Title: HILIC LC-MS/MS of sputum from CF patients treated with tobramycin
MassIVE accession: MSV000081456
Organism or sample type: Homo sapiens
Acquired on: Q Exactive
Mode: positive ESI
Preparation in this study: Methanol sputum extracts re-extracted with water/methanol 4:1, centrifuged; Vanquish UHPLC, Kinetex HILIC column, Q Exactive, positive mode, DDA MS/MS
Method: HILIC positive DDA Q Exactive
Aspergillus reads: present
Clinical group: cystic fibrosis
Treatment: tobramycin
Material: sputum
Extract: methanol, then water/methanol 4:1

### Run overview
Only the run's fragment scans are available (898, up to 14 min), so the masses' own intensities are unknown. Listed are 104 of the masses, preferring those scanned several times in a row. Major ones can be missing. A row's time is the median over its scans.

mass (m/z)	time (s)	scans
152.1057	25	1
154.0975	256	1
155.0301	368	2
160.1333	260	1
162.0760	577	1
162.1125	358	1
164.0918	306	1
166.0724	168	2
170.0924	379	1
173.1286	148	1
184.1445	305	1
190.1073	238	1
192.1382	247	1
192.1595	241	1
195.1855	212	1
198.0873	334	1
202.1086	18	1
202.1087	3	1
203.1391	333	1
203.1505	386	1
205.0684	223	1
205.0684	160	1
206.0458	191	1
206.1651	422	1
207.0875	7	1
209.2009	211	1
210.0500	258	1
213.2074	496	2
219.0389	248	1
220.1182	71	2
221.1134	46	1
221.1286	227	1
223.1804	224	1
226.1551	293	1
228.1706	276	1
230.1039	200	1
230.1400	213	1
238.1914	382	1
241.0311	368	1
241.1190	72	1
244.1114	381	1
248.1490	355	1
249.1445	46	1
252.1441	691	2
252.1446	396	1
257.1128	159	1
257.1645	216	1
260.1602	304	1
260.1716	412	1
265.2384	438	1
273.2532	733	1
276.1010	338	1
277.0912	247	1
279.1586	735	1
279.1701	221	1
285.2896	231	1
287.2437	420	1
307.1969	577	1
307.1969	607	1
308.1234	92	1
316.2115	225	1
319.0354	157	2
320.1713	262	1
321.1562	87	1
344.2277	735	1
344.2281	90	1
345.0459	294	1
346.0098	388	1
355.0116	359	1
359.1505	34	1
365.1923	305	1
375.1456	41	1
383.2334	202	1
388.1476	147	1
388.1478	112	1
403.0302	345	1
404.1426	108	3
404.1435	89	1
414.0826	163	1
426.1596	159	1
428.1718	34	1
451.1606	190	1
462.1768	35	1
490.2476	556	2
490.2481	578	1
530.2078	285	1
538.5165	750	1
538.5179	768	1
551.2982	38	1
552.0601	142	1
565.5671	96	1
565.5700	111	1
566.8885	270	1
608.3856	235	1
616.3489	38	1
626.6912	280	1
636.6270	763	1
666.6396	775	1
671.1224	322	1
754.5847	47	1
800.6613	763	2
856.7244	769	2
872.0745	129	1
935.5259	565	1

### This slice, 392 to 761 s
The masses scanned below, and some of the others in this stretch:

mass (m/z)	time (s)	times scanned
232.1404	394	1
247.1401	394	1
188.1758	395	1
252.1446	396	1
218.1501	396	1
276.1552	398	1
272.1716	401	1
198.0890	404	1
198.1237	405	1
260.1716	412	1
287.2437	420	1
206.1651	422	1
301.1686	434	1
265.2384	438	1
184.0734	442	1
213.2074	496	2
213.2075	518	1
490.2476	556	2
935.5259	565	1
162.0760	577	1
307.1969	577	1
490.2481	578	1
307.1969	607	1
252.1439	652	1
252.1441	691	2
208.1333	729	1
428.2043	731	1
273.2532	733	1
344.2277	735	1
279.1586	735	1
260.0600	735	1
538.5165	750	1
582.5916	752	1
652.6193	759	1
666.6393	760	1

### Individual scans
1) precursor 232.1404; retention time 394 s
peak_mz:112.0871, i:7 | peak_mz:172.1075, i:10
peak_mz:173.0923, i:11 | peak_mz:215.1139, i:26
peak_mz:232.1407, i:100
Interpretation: Likely formula C8H17N5O3 ([M+H]+, ion C8H18N5O3+). Estimated probability 0.99. Class: Carboxylic acids and derivatives.
Structure candidates for C8H17N5O3 [M+H]+, most likely first: 0.12 Arginylglycine, N=C(N)NCCCC(N)C(=O)NCC(=O)O | 0.08 Gly-Arg, N=C(N)NCCCC(NC(=O)CN)C(=O)O | 0.80 something else
Fragment ions: 112.0871 = C5H10N3+ (C3H8N2O3 lost) | 172.1075 = C7H14N3O2+ (CH4N2O lost) | 173.0923 = C7H13N2O3+ (CH5N3 lost) | 215.1139 = C8H15N4O3+ (NH3 lost) | 232.1407 = C8H18N5O3+ (precursor)

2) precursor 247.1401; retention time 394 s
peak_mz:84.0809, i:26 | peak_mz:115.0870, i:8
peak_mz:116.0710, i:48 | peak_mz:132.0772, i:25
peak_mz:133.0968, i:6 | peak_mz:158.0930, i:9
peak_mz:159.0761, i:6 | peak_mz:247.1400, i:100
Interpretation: Likely formula C9H18N4O4 ([M+H]+, ion C9H19N4O4+). Estimated probability 0.98. Class: Carboxylic acids and derivatives.
Structure candidates for C9H18N4O4 [M+H]+, most likely first: 0.26 N-omega-carboxyethyl-arginine, CC(NC(N)=NCCCC(N)C(=O)O)C(=O)O | 0.03 N=C(NCCCC(N)C(=O)O)NCCC(=O)O (in silico) | 0.71 something else
Fragment ions: 84.0809 = C5H10N+ (C4H9N3O4 lost) | 115.0870 = C5H11N2O+ (C4H8N2O3 lost) | 116.0710 = C5H10NO2+ (C4H9N3O2 lost) | 132.0772 = C4H10N3O2+ (C5H9NO2 lost) | 133.0968 = C5H13N2O2+ (C4H6N2O2 lost) | 158.0930 = C6H12N3O2+ (C3H7NO2 lost) | 159.0761 = C6H11N2O3+ (C3H8N2O lost) | 247.1400 = C9H19N4O4+ (precursor)

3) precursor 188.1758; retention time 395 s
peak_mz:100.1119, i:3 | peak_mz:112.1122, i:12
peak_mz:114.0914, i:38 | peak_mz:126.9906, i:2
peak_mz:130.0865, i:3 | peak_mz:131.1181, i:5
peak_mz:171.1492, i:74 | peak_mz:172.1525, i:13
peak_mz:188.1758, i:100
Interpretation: [M+H]+ of C9H21N3O, probably N8-Acetylspermidine, CC(=O)NCCCCNCCCN. Estimated probability 0.80. Class: Carboximidic acids and derivatives.
Structure candidates for C9H21N3O [M+H]+, most likely first: 0.80 N8-Acetylspermidine, CC(=O)NCCCCNCCCN | 0.20 something else
Fragment ions: 100.1119 = C6H14N+ (C3H8N2O lost) | 112.1122 = C7H14N+ (C2H8N2O lost) | 114.0914 = C6H12NO+ (*CCCCNC(C)=O) | 131.1181 = C6H15N2O+ (*NCCCCNC(C)=O) | 171.1492 = C9H19N2O+ (NH3 lost) | 188.1758 = C9H22N3O+ (precursor)

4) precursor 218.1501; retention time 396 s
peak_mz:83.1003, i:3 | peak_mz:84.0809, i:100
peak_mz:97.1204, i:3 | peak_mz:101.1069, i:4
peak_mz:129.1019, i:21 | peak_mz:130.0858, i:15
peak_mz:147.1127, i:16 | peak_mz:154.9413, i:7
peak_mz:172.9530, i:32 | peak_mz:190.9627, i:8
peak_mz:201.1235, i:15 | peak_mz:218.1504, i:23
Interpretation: Composition C9H20N3O3+; not identified further. Estimated probability 1.00. Class: Carboxylic acids and derivatives.
Fragment ions: 84.0809 = C5H10N+ (C4H10N2O3 lost) | 101.1069 = C5H13N2+ (C4H7NO3 lost) | 129.1019 = C6H13N2O+ (C3H7NO2 lost) | 130.0858 = C6H12NO2+ (C3H8N2O lost) | 147.1127 = C6H15N2O2+ (C3H5NO lost) | 201.1235 = C9H17N2O3+ (NH3 lost) | 218.1504 = C9H20N3O3+ (precursor)

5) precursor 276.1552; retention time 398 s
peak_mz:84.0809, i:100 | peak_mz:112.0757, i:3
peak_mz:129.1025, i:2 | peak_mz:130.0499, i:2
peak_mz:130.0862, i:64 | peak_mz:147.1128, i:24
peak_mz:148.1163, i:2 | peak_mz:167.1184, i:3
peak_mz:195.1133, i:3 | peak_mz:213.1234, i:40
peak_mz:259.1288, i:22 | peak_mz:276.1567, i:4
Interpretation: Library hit: NC(CCCCNC(=O)CCC(N)C(=O)O)C(=O)O; C11H21N3O5; [M+H]+. A positional isomer or stereoisomer could give the same spectrum. Class: Carboxylic acids and derivatives.
Fragment ions: 84.0809 = C5H10N+ (C6H12N2O5 lost) | 129.1025 = C6H13N2O+ (C5H9NO4 lost) | 130.0499 = C5H8NO3+ (*C(=O)CCC(N)C(=O)O) | 130.0862 = C6H12NO2+ (*CCCCC(N)C(=O)O) | 147.1128 = C6H15N2O2+ (*NCCCCC(N)C(=O)O) | 167.1184 = C9H15N2O+ (C2H7NO4 lost) | 195.1133 = C10H15N2O2+ | 213.1234 = C10H17N2O3+ (CH5NO2 lost) | 259.1288 = C11H19N2O5+ (NH3 lost) | 276.1567 = C11H22N3O5+ (precursor)

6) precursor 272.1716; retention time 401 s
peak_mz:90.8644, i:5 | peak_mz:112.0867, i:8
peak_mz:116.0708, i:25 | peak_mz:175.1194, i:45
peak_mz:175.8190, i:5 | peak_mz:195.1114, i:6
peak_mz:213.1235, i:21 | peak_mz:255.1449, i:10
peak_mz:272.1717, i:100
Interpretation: Likely formula C11H21N5O3 ([M+H]+, ion C11H22N5O3+). Estimated probability 0.98. Class: Carboxylic acids and derivatives.
Structure candidates for C11H21N5O3 [M+H]+, most likely first: 0.45 NC(N)=NCCCC(N)C(=O)N1CCCC1C(=O)O | 0.55 something else
Fragment ions: 112.0867 = C5H10N3+ (C6H12N2O3 lost) | 116.0708 = C5H10NO2+ (C6H12N4O lost) | 175.1194 = C6H15N4O2+ (C5H7NO lost) | 195.1114 = C8H13N5O+• | 213.1235 = C10H17N2O3+ (CH5N3 lost) | 255.1449 = C11H19N4O3+ (NH3 lost) | 272.1717 = C11H22N5O3+ (precursor)

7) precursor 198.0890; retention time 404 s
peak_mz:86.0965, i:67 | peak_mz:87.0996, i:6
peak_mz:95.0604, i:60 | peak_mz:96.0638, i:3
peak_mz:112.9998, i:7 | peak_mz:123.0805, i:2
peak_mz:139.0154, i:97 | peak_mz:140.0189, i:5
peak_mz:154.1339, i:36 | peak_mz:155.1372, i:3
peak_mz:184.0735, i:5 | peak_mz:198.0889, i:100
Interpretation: Composition C6H17NO4P+; not identified further. Estimated probability 0.91.
Structure candidates for C6H16NO4P [M+H]+, most likely first: 0.17 2-[hydroxy(methoxy)phosphoryl]oxyethyl-trimethylazanium, COP(=O)([O-])OCC[N+](C)(C)C | 0.83 something else
Fragment ions: 86.0965 = C5H12N+ (CH5O4P lost) | 112.9998 = CH6O4P+ (C5H11N lost) | 139.0154 = C3H8O4P+ (C3H9N lost) | 184.0735 = C5H15NO4P+ (CH2 lost) | 198.0889 = C6H17NO4P+ (precursor)

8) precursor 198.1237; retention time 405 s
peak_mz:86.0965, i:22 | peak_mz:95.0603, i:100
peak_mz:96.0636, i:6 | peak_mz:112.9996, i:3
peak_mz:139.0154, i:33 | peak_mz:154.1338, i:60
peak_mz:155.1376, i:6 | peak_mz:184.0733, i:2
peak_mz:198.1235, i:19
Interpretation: Composition C9H16N3O2+; not identified further. Estimated probability 0.96.
Structure candidates for C9H15N3O2 [M+H]+, most likely first: 0.38 Hercynine, C[N+](C)(C)C(Cc1cnc[nH]1)C(=O)[O-] | 0.62 something else
Fragment ions: 86.0965 = C5H12N+ (C4H4N2O2 lost) | 95.0603 = C5H7N2+ (C4H9NO2 lost) | 154.1338 = C8H16N3+ (CO2 lost) | 198.1235 = C9H16N3O2+ (precursor)

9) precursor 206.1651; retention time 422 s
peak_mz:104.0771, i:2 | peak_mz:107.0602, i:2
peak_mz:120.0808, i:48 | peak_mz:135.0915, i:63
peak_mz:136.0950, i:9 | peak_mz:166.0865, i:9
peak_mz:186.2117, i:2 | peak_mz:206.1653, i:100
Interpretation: Composition C12H20N3+; not identified further. Estimated probability 0.96.
Fragment ions: 120.0808 = C8H10N+ (C4H10N2 lost) | 135.0915 = C8H11N2+ (C4H9N lost) | 206.1653 = C12H20N3+ (precursor)

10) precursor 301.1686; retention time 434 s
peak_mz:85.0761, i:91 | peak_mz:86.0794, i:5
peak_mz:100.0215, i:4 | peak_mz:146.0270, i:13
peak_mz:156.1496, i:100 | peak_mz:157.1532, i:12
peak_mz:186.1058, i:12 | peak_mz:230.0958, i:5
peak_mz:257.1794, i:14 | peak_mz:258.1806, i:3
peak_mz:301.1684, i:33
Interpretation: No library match. Tentative formulas, best first: C13H25N4O2S+ 0.10. Losses from the precursor: CO2 to 257.1794. Fragments with one fitting formula: 156.1496 C8H18N3+, 85.0761 C4H9N2+.

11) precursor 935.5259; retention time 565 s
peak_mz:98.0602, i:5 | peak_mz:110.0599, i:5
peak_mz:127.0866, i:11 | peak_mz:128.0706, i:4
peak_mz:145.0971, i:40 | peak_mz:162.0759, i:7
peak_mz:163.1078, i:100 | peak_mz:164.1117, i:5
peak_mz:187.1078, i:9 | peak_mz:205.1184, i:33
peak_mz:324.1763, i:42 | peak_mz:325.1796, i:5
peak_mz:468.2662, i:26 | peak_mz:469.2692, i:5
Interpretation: Composition C36H75N10O18+; not identified further. Estimated probability 1.00. Class: Organooxygen compounds.
Fragment ions: 98.0602 = C5H8NO+ | 110.0599 = C6H8NO+ | 127.0866 = C6H11N2O+ | 145.0971 = C6H13N2O2+ | 162.0759 = C6H12NO4+ | 163.1078 = C6H15N2O3+ | 187.1078 = C8H15N2O3+ | 205.1184 = C8H17N2O4+ | 324.1763 = C12H26N3O7+

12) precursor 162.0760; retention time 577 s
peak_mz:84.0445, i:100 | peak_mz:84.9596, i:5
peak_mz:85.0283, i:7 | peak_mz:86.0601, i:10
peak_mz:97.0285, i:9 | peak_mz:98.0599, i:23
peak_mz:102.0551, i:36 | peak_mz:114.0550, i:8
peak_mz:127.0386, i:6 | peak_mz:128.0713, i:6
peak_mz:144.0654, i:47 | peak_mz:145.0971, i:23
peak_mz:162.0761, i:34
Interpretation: Composition C6H12NO4+; not identified further. Estimated probability 1.00.
Structure candidates for C6H13NO5 [M+H-H2O]+, most likely first: 0.08 Glucosamine, NC1C(O)OC(CO)C(O)C1O | 0.05 3-amino-3-deoxy-glucopyranose, NC1C(O)C(O)OC(CO)C1O | 0.04 Kanosamine, NC(C(O)C=O)C(O)C(O)CO | 0.03 2-amino-3,4,5,6-tetrahydroxyhexanal, NC(C=O)C(O)C(O)C(O)CO | 0.80 something else
Fragment ions: 84.0445 = C4H6NO+ (C2H6O3 lost) | 85.0283 = C4H5O2+ (C2H7NO2 lost) | 86.0601 = C4H8NO+ (C2H4O3 lost) | 97.0285 = C5H5O2+ | 98.0599 = C5H8NO+ (CH2O2 + H2O lost) | 102.0551 = C4H8NO2+ (C2H4O2 lost) | 114.0550 = C5H8NO2+ (CH4O2 lost) | 127.0386 = C6H7O3+ (H2O + NH3 lost) | 144.0654 = C6H10NO3+ (H2O lost) | 162.0761 = C6H12NO4+ (precursor)

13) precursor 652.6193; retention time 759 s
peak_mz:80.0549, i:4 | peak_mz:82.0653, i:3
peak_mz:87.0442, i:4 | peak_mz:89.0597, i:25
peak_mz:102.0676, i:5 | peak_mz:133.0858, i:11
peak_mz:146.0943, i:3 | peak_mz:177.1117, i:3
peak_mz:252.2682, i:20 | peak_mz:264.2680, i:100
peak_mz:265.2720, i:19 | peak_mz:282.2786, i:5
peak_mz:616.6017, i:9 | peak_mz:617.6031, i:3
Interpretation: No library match. Formula: undetermined. Fragments with one fitting formula: 133.0858 C6H13O3+, 89.0597 C4H9O2+. Often a marker: 89.0597 (polyethylene glycol unit); isomers are possible.

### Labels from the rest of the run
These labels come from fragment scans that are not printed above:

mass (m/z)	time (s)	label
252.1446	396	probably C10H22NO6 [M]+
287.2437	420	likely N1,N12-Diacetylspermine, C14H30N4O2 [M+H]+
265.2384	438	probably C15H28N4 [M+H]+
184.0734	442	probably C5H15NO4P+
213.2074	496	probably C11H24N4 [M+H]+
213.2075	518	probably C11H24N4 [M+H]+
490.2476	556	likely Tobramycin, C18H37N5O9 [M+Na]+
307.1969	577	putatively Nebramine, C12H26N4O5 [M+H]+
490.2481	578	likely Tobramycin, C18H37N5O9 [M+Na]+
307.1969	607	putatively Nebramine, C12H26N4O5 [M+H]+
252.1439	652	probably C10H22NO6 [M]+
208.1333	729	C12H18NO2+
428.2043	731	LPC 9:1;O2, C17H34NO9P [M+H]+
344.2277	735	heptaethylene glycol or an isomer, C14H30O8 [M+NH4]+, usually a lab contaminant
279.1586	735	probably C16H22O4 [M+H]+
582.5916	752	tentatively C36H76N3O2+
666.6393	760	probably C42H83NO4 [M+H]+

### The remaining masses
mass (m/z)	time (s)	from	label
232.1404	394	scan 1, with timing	probably C8H17N5O3 [M+H]+, though it may just be [M+2Na-H]+ of the molecule that gives 188.1758 (likely N8-Acetylspermidine)
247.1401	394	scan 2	probably C9H18N4O4 [M+H]+
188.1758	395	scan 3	likely N8-Acetylspermidine, C9H21N3O [M+H]+
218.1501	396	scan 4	C9H20N3O3+
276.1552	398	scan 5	putatively NC(CCCCNC(=O)CCC(N)C(=O)O)C(=O)O, C11H21N3O5 [M+H]+
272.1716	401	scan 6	probably C11H21N5O3 [M+H]+
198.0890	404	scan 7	C6H17NO4P+
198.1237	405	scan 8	C9H16N3O2+
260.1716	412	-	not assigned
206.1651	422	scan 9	C12H20N3+
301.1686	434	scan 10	not assigned
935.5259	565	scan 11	C36H75N10O18+
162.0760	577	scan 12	C6H12NO4+
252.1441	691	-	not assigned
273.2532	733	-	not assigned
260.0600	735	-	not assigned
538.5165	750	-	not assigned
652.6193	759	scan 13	not assigned